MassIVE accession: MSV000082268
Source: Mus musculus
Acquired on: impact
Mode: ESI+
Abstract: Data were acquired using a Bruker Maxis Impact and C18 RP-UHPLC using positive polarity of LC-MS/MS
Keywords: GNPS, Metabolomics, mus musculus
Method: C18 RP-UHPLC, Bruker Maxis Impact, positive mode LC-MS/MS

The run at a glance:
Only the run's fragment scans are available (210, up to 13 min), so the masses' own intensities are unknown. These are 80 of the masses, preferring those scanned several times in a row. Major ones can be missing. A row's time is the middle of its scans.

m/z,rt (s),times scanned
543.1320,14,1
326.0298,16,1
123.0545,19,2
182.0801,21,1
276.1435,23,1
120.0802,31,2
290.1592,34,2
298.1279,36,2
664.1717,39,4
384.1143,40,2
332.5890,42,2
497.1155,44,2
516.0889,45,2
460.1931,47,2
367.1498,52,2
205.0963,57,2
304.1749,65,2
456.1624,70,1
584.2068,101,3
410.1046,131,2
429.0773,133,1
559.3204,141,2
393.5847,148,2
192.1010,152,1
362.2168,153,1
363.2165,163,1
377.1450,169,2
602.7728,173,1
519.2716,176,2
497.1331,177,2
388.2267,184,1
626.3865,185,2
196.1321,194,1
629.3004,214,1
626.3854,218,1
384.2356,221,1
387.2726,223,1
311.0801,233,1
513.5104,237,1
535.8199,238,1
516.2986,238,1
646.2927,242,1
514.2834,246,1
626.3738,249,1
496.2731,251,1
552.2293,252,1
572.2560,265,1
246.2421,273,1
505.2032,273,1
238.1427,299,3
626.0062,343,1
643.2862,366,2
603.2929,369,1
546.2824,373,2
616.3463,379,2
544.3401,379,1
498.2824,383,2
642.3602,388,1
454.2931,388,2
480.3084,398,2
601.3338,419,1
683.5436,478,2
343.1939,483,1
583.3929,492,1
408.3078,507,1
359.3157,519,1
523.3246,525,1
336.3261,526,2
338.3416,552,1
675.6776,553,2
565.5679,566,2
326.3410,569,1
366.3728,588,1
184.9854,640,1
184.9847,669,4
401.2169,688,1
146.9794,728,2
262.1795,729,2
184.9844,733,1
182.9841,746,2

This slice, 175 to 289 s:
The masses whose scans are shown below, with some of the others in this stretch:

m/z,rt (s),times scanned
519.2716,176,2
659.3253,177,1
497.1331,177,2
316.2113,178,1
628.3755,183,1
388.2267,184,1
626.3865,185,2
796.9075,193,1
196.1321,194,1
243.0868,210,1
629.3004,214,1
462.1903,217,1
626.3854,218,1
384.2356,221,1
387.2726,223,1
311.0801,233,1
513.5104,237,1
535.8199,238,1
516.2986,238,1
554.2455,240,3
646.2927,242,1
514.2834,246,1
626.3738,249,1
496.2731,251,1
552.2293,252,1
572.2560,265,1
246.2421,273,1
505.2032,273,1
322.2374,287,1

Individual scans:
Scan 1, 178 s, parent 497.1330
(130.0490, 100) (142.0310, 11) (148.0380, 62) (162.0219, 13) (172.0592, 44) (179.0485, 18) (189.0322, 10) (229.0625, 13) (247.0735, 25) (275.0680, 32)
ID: Ion C20H25N4O9S+, likely [M+H]+ of C20H24N4O9S; structure open. Estimated probability 0.81. Class: Carboxylic acids and derivatives.
Possible structures for C20H24N4O9S [M+H]+ (probability): CC(=O)NC(CCC(=O)NC(CSC(=O)c1ccccc1NC=O)C(=O)NCC(=O)O)C(=O)O (in silico) (10%) | something else (90%)

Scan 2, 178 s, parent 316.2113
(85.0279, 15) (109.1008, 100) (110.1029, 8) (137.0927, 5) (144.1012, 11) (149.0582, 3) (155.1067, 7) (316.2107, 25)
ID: A weak lead: CAR 9:1;O, C16H29NO5, [M+H]+. Estimated probability 0.55.

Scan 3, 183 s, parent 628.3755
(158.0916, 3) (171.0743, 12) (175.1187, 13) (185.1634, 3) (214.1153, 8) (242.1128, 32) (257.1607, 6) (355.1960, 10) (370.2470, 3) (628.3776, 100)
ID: Ion C27H50N9O8+, likely [M+H]+ of C27H49N9O8; structure open. Estimated probability 0.80. Class: Carboxylic acids and derivatives.

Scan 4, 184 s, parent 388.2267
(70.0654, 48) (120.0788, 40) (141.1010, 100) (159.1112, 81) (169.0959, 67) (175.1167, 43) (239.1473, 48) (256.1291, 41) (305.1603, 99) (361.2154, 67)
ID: Neutral losses: HCN to 361.2154. Small ions: 70.0654 C4H8N+. Formula: undetermined. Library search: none.

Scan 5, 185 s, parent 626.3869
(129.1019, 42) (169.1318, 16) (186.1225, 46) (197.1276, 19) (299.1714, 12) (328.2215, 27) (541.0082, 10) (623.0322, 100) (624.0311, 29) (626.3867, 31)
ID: Ion C29H52N7O8+, likely [M+H]+ of C29H51N7O8; structure open. Estimated probability 0.91.

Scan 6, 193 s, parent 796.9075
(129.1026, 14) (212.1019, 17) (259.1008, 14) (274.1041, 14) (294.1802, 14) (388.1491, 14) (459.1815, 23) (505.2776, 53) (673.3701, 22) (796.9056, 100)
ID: Small ions: 129.1026 C6H13N2O+. Formula: undetermined. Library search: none.

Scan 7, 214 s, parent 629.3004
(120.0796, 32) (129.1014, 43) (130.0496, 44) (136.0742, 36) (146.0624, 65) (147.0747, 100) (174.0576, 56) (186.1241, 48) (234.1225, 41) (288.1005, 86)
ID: Small ions: 147.0747 C5H11N2O3+, 130.0496 C5H8NO3+. Formula: undetermined. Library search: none.

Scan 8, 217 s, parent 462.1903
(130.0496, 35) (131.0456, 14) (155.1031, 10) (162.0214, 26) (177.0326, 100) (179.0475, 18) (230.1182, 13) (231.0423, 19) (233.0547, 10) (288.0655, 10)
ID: Ion C19H32N3O8S+, likely [M+H]+ of C19H31N3O8S; structure open. Estimated probability 0.85. Class: Carboxylic acids and derivatives.

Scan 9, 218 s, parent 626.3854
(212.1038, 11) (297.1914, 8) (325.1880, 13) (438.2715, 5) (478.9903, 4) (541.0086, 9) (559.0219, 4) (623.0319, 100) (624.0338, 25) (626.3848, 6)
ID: Ion formula probably C29H52N7O8+. Some main peaks are unassigned, so the spectrum may be mixed.

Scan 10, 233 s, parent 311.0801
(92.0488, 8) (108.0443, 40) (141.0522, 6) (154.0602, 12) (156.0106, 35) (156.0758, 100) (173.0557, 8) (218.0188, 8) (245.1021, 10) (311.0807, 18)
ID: [M+H]+ of C12H14N4O4S, probably Sulfadimethoxine, COc1cc(NS(=O)(=O)c2ccc(N)cc2)nc(OC)n1. Estimated probability 0.79. Class: Benzene and substituted derivatives.
Possible structures for C12H14N4O4S [M+H]+ (probability): Sulfadimethoxine, COc1cc(NS(=O)(=O)c2ccc(N)cc2)nc(OC)n1 (79%) | sulphamoprine, COc1cc(OC)nc(NS(=O)(=O)c2ccc(N)cc2)n1 (9%) | Sulfadoxine, COc1ncnc(NS(=O)(=O)c2ccc(N)cc2)c1OC (5%) | something else (7%)

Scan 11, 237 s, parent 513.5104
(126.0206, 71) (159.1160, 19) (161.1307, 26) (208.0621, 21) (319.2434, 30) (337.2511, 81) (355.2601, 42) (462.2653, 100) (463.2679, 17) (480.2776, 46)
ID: Small ions: 159.1160 C12H15+. Formula: undetermined. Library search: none.

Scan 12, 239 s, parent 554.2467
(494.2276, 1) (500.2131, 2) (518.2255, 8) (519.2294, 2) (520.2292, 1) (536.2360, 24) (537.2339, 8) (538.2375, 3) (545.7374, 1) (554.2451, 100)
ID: Neutral losses: H2O to 536.2360, 2 H2O to 518.2255. Formula: undetermined. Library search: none.

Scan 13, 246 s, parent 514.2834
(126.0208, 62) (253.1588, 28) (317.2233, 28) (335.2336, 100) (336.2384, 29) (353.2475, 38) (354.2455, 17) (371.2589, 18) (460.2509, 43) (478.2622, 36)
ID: Neutral losses: 2 H2O to 478.2622, 3 H2O to 460.2509. Tentatively 7-oxo-taurodeoxycholate, CC(CCC(=O)NCCS(=O)(=O)O)C1CCC2C3C(=O)CC4CC(O)CCC4(C)C3CC(O)C12C (C26H43NO7S, [M+H]+). Estimated probability 0.69. Class: Steroids and steroid derivatives.
Possible structures for C26H43NO7S [M+H]+ (probability): 7-oxo-taurodeoxycholate, CC(CCC(=O)NCCS(=O)(=O)O)C1CCC2C3C(=O)CC4CC(O)CCC4(C)C3CC(O)C12C (69%) | something else (31%)

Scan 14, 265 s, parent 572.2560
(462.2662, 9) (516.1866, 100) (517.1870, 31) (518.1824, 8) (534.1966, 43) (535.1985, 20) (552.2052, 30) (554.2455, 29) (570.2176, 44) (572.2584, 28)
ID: Neutral losses: H2O to 554.2455. Formula: undetermined. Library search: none.

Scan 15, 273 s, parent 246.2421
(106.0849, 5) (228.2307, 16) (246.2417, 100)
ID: Neutral losses: H2O to 228.2307. Ion formula C14H32NO2+; adduct and structure open. Estimated probability 1.00. Class: Fatty Acyls.

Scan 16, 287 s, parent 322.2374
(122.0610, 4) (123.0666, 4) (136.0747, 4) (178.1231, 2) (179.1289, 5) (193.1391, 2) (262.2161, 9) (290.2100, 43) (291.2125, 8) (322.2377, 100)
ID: Neutral losses: CH4O to 290.2100, C2H4O2 to 262.2161. [M+H]+ of C19H31NO3; a weak lead is methyl 12-(5-hydroxy-6-methyl-2-pyridinyl)dodecanoate, COC(=O)CCCCCCCCCCCc1ccc(O)c(C)n1 or something close to it. Estimated probability 0.51.
Possible structures for C19H31NO3 [M+H]+ (probability): methyl 12-(5-hydroxy-6-methyl-2-pyridinyl)dodecanoate, COC(=O)CCCCCCCCCCCc1ccc(O)c(C)n1 (27%) | something else (73%)

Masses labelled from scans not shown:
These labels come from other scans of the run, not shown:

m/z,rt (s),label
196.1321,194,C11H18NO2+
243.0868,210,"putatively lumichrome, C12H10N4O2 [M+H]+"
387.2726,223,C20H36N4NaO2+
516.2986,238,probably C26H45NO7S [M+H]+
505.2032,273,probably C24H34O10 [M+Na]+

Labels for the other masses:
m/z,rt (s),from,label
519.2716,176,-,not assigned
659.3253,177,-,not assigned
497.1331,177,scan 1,probably C20H24N4O9S [M+H]+
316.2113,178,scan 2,"tentatively CAR 9:1;O, C16H29NO5 [M+H]+"
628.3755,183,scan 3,probably C27H49N9O8 [M+H]+
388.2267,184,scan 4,not assigned
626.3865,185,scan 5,probably C29H51N7O8 [M+H]+
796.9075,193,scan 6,not assigned
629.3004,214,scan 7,not assigned
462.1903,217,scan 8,probably C19H31N3O8S [M+H]+
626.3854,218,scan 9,tentatively C29H52N7O8+ (the spectrum may be mixed)
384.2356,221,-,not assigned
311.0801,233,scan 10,"likely Sulfadimethoxine, C12H14N4O4S [M+H]+, often an added standard"
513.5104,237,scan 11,not assigned
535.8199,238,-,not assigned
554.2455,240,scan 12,not assigned
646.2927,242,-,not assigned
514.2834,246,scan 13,"tentatively 7-oxo-taurodeoxycholate, C26H43NO7S [M+H]+"
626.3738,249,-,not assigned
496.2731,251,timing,probably [M+H-H2O]+ of the molecule that gives 514.2834 (tentatively 7-oxo-taurodeoxycholate)
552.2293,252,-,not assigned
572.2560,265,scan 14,not assigned
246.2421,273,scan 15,C14H32NO2+
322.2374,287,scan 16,"tentatively methyl 12-(5-hydroxy-6-methyl-2-pyridinyl)dodecanoate or an isomer, C19H31NO3 [M+H]+"

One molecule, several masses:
- At 246 s, 2 masses probably come from one molecule, tentatively 7-oxo-taurodeoxycholate (C26H43NO7S): 514.2834 [M+H]+ and 496.2731 [M+H-H2O]+.